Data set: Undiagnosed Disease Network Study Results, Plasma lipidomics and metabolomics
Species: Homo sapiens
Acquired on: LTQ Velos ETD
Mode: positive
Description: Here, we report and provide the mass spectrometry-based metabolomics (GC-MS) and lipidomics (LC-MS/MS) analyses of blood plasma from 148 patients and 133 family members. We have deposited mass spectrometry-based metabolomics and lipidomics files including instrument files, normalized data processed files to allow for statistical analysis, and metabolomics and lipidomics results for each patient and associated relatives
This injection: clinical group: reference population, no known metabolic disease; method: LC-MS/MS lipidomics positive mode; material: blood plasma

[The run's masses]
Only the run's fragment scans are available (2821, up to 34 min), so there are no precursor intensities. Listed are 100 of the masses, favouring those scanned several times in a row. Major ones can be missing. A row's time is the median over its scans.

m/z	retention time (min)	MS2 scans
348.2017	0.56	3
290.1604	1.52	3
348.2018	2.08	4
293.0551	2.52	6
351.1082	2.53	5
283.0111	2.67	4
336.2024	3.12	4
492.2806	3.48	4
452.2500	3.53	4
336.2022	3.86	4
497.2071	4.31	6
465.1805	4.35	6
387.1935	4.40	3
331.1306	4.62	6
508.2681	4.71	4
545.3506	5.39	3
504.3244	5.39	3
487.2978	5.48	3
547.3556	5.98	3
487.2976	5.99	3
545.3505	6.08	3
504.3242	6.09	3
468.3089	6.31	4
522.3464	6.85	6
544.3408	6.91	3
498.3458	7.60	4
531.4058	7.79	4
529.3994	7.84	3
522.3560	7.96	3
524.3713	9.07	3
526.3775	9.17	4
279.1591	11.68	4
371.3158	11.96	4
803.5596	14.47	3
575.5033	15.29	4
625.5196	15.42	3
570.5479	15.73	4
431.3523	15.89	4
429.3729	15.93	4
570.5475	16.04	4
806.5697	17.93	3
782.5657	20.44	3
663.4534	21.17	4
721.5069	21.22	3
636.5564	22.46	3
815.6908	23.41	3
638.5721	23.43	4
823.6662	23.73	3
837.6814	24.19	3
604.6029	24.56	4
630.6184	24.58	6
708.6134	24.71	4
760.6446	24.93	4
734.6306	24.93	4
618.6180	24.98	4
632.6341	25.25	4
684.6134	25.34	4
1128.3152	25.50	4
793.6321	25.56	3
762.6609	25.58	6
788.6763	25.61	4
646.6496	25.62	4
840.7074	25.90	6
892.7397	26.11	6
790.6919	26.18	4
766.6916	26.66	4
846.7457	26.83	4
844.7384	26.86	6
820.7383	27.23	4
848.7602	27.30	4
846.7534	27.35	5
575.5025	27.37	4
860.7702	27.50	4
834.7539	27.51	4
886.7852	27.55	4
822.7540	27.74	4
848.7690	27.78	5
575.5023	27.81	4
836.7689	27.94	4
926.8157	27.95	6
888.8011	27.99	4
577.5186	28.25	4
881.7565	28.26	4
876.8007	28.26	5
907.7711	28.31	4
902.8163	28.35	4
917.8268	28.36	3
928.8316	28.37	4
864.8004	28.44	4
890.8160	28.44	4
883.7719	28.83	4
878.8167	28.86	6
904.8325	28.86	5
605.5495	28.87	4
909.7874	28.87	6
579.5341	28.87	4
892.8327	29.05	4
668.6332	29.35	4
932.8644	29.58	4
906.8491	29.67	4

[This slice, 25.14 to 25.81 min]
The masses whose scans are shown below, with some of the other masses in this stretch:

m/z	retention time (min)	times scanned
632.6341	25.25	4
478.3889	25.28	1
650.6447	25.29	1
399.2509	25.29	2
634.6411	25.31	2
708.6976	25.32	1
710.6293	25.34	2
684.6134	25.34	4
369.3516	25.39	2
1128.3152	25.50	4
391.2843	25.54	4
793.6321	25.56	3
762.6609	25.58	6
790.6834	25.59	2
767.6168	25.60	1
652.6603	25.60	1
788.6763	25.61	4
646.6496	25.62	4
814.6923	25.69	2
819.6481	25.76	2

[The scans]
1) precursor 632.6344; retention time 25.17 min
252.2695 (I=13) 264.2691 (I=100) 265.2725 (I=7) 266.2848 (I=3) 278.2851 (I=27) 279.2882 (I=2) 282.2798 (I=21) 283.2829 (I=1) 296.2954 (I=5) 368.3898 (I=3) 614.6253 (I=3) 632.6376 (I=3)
ceramide; Cer 18:1;O2/24:0; C42H83NO3; [M+H-H2O]+.
Peak assignments: 632.6376 = precursor | 296.2954 = C19H38NO+ | 282.2798 = C18H36NO+ | 278.2851 = C19H36N+ | 264.2691 = C18H34N+ | 252.2695 = C17H34N+

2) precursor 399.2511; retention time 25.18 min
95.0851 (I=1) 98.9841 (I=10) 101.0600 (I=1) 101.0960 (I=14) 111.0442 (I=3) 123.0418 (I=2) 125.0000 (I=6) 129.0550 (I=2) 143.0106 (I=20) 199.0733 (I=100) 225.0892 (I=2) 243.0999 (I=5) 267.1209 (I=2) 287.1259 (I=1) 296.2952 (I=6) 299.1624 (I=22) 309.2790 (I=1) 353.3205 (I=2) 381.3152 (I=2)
Tentative: Tri(butoxyethyl)phosphate (C18H39O7P, [M+H]+), CCCCOCCOP(=O)(OCCOCCCC)OCCOCCCC, or a close isomer. Belongs to Organic phosphoric acids and derivatives.
Peak assignments: 299.1624 = C12H28O6P+ | 243.0999 = C8H20O6P+ | 225.0892 = C8H18O5P+ | 199.0733 = C6H16O5P+ | 143.0106 = C2H8O5P+ | 125.0000 = C2H6O4P+ | 101.0960 = C6H13O+ | 98.9841 = H4O4P+

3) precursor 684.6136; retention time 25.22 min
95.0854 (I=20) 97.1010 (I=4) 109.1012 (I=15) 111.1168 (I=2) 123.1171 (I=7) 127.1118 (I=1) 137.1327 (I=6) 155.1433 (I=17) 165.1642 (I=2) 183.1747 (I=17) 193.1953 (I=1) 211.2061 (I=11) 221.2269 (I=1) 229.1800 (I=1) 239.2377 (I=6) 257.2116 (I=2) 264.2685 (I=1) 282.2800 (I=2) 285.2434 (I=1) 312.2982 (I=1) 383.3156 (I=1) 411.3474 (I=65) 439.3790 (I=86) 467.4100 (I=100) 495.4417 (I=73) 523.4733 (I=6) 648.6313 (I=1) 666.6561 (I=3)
triacylglycerol; TG 38:0; C41H78O6; [M+NH4]+.
Peak assignments: 523.4733 = C33H63O4+ | 495.4417 = C31H59O4+ | 467.4100 = C29H55O4+ | 439.3790 = C27H51O4+ | 411.3474 = C25H47O4+ | 239.2377 = C16H31O+ | 211.2061 = C14H27O+ | 183.1747 = C12H23O+ | 155.1433 = C10H19O+ | 137.1327 = C10H17+ | 123.1171 = C9H15+ | 109.1012 = C8H13+ | 97.1010 = C7H13+ | 95.0854 = C7H11+

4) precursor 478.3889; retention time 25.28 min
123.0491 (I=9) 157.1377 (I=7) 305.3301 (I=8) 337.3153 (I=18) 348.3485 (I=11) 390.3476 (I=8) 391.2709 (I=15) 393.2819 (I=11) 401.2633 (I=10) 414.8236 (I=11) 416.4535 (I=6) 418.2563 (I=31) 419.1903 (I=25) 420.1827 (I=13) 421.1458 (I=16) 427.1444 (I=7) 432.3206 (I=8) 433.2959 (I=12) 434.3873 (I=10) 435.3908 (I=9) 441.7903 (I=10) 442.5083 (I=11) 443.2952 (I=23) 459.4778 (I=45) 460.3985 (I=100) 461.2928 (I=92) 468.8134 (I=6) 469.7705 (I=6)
Best ion formula, uncertain: C29H52NO4+. This scan alone may not settle the call. Some main peaks are unassigned, so the spectrum may be mixed.

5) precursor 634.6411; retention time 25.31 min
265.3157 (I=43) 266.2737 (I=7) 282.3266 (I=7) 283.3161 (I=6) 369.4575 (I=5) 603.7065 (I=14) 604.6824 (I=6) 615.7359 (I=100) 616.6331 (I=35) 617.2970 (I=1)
Best ion formula, uncertain: C42H82NO2+. What was isolated is the M+2 isotope of that ion.

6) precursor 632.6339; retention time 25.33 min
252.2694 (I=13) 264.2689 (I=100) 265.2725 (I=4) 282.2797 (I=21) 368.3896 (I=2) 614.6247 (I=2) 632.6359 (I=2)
Lipid: Cer 18:1;O2/24:0 (C42H83NO3, [M+H-H2O]+). Double-bond positions are not determined.
Peak assignments: 632.6359 = precursor | 282.2797 = C18H36NO+ | 264.2689 = C18H34N+ | 252.2694 = C17H34N+

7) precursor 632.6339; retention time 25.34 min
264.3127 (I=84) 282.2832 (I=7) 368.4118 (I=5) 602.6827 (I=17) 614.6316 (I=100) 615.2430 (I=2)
Reads as inorganic or metal-containing ion. Estimated probability 0.80.

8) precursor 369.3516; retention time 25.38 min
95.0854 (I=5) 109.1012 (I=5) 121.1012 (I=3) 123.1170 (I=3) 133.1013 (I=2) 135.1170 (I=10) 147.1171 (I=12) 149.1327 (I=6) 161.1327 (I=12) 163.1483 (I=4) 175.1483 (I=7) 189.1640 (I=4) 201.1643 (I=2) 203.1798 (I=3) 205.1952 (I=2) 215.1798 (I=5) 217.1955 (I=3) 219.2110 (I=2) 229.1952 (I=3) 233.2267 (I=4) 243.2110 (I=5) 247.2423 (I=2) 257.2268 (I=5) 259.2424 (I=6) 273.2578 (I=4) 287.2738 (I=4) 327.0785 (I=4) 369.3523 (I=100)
Ion formula C27H45+; adduct and structure open. Estimated probability 1.00. Class: Steroids and steroid derivatives.
Peak assignments: 369.3523 = precursor | 287.2738 = C21H35+ loss of C6H10 | 273.2578 = C20H33+ loss of C7H12 | 259.2424 = C19H31+ | 257.2268 = C19H29+ | 247.2423 = C18H31+ | 243.2110 = C18H27+ | 233.2267 = C17H29+ | 229.1952 = C17H25+ | 219.2110 = C16H27+ | 217.1955 = C16H25+ | 215.1798 = C16H23+ | 205.1952 = C15H25+ | 203.1798 = C15H23+ | 201.1643 = C15H21+ | 189.1640 = C14H21+ | 175.1483 = C13H19+ | 163.1483 = C12H19+ | 161.1327 = C12H17+ | 149.1327 = C11H17+ | 147.1171 = C11H15+ | 135.1170 = C10H15+ | 133.1013 = C10H13+ | 123.1170 = C9H15+ | 121.1012 = C9H13+ | 109.1012 = C8H13+ | 95.0854 = C7H11+

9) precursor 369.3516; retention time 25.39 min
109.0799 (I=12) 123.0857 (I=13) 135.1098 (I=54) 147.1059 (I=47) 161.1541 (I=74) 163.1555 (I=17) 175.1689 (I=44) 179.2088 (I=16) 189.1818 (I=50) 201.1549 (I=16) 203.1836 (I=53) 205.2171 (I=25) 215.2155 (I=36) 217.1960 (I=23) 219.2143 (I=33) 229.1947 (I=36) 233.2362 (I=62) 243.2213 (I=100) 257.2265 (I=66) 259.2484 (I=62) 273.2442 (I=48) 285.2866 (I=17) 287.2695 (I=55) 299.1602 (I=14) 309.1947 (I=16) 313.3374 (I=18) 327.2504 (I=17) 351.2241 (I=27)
Best ion formula, uncertain: C27H45+. This scan alone may not settle the call. Some main peaks are unassigned, so the spectrum may be mixed.

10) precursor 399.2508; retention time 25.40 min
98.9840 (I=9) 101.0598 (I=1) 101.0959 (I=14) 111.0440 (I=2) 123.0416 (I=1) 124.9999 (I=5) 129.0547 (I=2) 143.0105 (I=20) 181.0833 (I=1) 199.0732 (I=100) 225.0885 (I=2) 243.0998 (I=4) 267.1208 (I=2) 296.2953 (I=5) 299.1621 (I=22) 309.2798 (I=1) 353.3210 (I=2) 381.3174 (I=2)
C18H39O7P, [M+H]+: Tri(butoxyethyl)phosphate or an isomer (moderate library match). CCCCOCCOP(=O)(OCCOCCCC)OCCOCCCC. Class: Organic acids and derivatives > Organic phosphoric acids and derivatives.
Peak assignments: 299.1621 = C12H28O6P+ | 243.0998 = C8H20O6P+ | 225.0885 = C8H18O5P+ | 199.0732 = C6H16O5P+ | 143.0105 = C2H8O5P+ | 124.9999 = C2H6O4P+ | 101.0959 = C6H13O+ | 98.9840 = H4O4P+

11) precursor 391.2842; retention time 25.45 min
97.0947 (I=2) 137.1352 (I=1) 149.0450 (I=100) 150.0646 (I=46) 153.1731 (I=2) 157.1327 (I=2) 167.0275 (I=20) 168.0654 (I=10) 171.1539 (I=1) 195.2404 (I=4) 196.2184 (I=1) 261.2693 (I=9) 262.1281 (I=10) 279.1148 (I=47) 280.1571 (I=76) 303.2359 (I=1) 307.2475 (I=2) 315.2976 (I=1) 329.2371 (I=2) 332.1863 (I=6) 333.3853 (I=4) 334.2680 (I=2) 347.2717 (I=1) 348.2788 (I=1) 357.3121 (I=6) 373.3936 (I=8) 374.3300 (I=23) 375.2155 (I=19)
Best ion formula, uncertain: C24H39O4+. This scan alone may not settle the call. Some main peaks are unassigned, so the spectrum may be mixed.

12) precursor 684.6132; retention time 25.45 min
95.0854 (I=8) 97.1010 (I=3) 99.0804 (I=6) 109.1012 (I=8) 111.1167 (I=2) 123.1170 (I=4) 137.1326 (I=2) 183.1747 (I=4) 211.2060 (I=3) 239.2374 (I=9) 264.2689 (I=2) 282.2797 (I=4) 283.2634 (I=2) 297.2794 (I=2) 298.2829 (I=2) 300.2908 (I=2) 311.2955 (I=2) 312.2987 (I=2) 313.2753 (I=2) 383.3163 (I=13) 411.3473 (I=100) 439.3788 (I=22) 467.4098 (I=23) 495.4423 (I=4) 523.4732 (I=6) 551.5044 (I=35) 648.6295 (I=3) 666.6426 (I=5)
triacylglycerol; TG 38:0; C41H78O6; [M+NH4]+.
Peak assignments: 551.5044 = C35H67O4+ | 523.4732 = C33H63O4+ | 467.4098 = C29H55O4+ | 439.3788 = C27H51O4+ | 411.3473 = C25H47O4+ | 383.3163 = C23H43O4+ | 282.2797 = C18H36NO+ | 239.2374 = C16H31O+ | 183.1747 = C12H23O+ | 123.1170 = C9H15+ | 109.1012 = C8H13+ | 99.0804 = C6H11O+ | 95.0854 = C7H11+

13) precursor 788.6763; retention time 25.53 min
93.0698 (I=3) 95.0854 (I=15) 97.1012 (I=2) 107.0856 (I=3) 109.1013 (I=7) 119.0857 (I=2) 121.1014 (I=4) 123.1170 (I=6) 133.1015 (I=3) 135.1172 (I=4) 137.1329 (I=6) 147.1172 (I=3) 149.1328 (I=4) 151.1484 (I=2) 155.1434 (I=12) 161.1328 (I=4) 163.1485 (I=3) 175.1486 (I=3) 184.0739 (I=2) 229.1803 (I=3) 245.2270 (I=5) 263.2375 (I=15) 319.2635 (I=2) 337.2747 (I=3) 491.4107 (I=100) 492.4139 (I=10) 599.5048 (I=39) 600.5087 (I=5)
Level 3: TG 46:4 | C49H86O6 | [M+NH4]+. Sum composition; the individual chains are not resolved.
Peak assignments: 599.5048 = C39H67O4+ | 491.4107 = C31H55O4+ | 263.2375 = C18H31O+ | 245.2270 = C18H29+ | 155.1434 = C10H19O+ | 137.1329 = C10H17+ | 123.1170 = C9H15+ | 121.1014 = C9H13+ | 109.1013 = C8H13+ | 95.0854 = C7H11+

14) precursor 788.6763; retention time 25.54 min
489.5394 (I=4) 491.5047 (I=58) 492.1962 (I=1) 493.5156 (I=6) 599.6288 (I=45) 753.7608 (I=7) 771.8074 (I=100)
Best ion formula, uncertain: C49H90NO6+.

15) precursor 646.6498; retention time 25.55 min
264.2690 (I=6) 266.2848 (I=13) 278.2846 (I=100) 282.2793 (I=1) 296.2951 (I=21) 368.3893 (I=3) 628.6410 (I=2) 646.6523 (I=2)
Ion formula C43H84NO2+; adduct and structure open. Estimated probability 0.99. Class: Sphingolipids.
Peak assignments: 646.6523 = precursor | 296.2951 = C19H38NO+ | 278.2846 = C19H36N+ | 266.2848 = C18H36N+ | 264.2690 = C18H34N+

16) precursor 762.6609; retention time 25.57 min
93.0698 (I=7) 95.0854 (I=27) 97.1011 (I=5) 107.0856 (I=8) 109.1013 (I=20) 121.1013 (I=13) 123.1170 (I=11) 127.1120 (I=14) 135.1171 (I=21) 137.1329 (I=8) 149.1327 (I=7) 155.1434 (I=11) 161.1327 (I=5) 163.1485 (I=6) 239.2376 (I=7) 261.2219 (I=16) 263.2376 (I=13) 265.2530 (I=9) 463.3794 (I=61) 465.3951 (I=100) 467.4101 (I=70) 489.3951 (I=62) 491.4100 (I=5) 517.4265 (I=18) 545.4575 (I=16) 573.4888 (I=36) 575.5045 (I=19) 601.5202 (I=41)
Lipid: TG 44:3 (C47H84O6, [M+NH4]+).
Peak assignments: 601.5202 = C39H69O4+ | 575.5045 = C37H67O4+ | 573.4888 = C37H65O4+ | 545.4575 = C35H61O4+ | 517.4265 = C33H57O4+ | 491.4100 = C31H55O4+ | 489.3951 = C31H53O4+ | 467.4101 = C29H55O4+ | 465.3951 = C29H53O4+ | 463.3794 = C29H51O4+ | 265.2530 = C18H33O+ | 263.2376 = C18H31O+ | 261.2219 = C18H29O+ | 239.2376 = C16H31O+ | 163.1485 = C12H19+ | 161.1327 = C12H17+ | 155.1434 = C10H19O+ | 149.1327 = C11H17+ | 137.1329 = C10H17+ | 135.1171 = C10H15+ | 127.1120 = C8H15O+ | 123.1170 = C9H15+ | 121.1013 = C9H13+ | 109.1013 = C8H13+ | 107.0856 = C8H11+ | 97.1011 = C7H13+ | 95.0854 = C7H11+ | 93.0698 = C7H9+

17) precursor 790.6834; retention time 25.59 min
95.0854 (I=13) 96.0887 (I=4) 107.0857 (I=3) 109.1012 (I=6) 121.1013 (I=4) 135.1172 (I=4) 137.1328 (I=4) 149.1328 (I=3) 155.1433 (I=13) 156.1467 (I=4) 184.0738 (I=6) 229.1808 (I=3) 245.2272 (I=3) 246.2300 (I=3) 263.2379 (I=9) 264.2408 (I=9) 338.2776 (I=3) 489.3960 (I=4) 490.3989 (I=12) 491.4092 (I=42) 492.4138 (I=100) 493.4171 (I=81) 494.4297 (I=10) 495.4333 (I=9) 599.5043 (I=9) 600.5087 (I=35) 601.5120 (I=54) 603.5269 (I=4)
Best ion formula, uncertain: C49H90NO6+. What was isolated is the M+2 isotope of that ion.

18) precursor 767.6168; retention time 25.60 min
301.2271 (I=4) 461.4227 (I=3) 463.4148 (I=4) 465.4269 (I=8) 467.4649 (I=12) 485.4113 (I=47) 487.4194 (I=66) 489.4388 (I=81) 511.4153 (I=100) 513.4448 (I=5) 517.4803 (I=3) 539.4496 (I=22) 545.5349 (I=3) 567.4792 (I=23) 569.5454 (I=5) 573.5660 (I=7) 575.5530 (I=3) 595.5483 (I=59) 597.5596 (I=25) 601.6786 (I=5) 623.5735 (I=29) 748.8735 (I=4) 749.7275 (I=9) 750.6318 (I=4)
Elutes with scan 16, and the two masses fit one molecule, C47H84O6, as [M+NH4]+ there and [M+Na]+ here. That would make the ion C47H84NaO6+.

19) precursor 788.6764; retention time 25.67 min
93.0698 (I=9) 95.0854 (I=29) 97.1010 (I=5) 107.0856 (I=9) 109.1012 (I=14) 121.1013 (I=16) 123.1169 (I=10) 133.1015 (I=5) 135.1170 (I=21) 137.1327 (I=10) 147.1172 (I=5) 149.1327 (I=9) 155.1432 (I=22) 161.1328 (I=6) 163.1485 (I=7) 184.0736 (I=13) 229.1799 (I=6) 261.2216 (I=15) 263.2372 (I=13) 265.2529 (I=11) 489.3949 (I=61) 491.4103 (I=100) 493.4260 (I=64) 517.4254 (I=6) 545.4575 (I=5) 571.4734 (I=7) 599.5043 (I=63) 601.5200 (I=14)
triacylglycerol; TG 46:4; C49H86O6; [M+NH4]+. Sum composition; the individual chains are not resolved.
Peak assignments: 601.5200 = C39H69O4+ | 599.5043 = C39H67O4+ | 571.4734 = C37H63O4+ | 545.4575 = C35H61O4+ | 517.4254 = C33H57O4+ | 493.4260 = C31H57O4+ | 491.4103 = C31H55O4+ | 489.3949 = C31H53O4+ | 265.2529 = C18H33O+ | 263.2372 = C18H31O+ | 261.2216 = C18H29O+ | 229.1799 = C13H25O3+ | 163.1485 = C12H19+ | 161.1328 = C12H17+ | 155.1432 = C10H19O+ | 149.1327 = C11H17+ | 147.1172 = C11H15+ | 137.1327 = C10H17+ | 135.1170 = C10H15+ | 133.1015 = C10H13+ | 123.1169 = C9H15+ | 121.1013 = C9H13+ | 109.1012 = C8H13+ | 107.0856 = C8H11+ | 97.1010 = C7H13+ | 95.0854 = C7H11+ | 93.0698 = C7H9+

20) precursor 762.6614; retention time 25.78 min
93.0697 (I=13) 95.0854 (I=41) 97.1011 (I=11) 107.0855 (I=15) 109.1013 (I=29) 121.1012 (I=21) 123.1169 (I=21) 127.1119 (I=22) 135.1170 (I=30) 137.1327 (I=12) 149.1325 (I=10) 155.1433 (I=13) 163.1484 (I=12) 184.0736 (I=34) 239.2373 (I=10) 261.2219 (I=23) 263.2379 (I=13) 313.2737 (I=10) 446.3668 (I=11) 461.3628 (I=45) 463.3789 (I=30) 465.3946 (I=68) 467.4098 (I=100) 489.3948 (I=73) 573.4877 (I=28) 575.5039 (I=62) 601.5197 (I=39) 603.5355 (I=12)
Level 3: TG 44:3 | C47H84O6 | [M+NH4]+.
Peak assignments: 603.5355 = C39H71O4+ | 601.5197 = C39H69O4+ | 575.5039 = C37H67O4+ | 573.4877 = C37H65O4+ | 489.3948 = C31H53O4+ | 467.4098 = C29H55O4+ | 465.3946 = C29H53O4+ | 463.3789 = C29H51O4+ | 461.3628 = C29H49O4+ | 313.2737 = C19H37O3+ | 263.2379 = C18H31O+ | 261.2219 = C18H29O+ | 239.2373 = C16H31O+ | 163.1484 = C12H19+ | 155.1433 = C10H19O+ | 149.1325 = C11H17+ | 137.1327 = C10H17+ | 135.1170 = C10H15+ | 127.1119 = C8H15O+ | 123.1169 = C9H15+ | 121.1012 = C9H13+ | 109.1013 = C8H13+ | 107.0855 = C8H11+ | 97.1011 = C7H13+ | 95.0854 = C7H11+ | 93.0697 = C7H9+

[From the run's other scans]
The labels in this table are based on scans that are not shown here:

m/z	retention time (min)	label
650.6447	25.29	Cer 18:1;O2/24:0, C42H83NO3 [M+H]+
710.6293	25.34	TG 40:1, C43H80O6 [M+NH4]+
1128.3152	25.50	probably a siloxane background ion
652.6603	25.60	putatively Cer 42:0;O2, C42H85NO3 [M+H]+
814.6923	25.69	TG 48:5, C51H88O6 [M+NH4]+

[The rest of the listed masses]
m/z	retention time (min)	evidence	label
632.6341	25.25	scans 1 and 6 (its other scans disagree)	Cer 18:1;O2/24:0, C42H83NO3 [M+H-H2O]+
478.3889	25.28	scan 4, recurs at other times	tentatively C29H52NO4+ (the spectrum may be mixed) (perhaps background, or a peak's tail)
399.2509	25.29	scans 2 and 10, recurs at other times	tentatively Tri(butoxyethyl)phosphate or an isomer, C18H39O7P [M+H]+, usually a lab contaminant (perhaps background, or a peak's tail)
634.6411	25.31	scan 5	perhaps an isotope peak of C42H82NO2+
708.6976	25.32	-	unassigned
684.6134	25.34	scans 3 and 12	TG 38:0, C41H78O6 [M+NH4]+
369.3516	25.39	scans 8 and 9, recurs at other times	C27H45+ (perhaps background, or a peak's tail)
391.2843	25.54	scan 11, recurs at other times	tentatively C24H39O4+ (the spectrum may be mixed) (perhaps background, or a peak's tail)
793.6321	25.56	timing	probably [M+Na]+ of the molecule that gives 788.6763 (TG 46:4)
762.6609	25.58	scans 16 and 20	TG 44:3, C47H84O6 [M+NH4]+
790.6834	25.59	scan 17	perhaps an isotope peak of C49H90NO6+
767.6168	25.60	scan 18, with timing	probably [M+Na]+ of the molecule that gives 762.6609 (TG 44:3)
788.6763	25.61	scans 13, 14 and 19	TG 46:4, C49H86O6 [M+NH4]+
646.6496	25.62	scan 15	C43H84NO2+
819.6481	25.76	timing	probably [M+Na]+ of the molecule that gives 814.6923 (TG 48:5)

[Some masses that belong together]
- At 25.58 min, 2 masses probably come from one molecule, TG 44:3 (C47H84O6): 762.6609 [M+NH4]+ and 767.6168 [M+Na]+.
- At 25.61 min, 2 masses probably come from one molecule, TG 46:4 (C49H86O6): 788.6763 [M+NH4]+ and 793.6321 [M+Na]+.
- At 25.69 min, 2 masses probably come from one molecule, TG 48:5 (C51H88O6): 814.6923 [M+NH4]+ and 819.6481 [M+Na]+.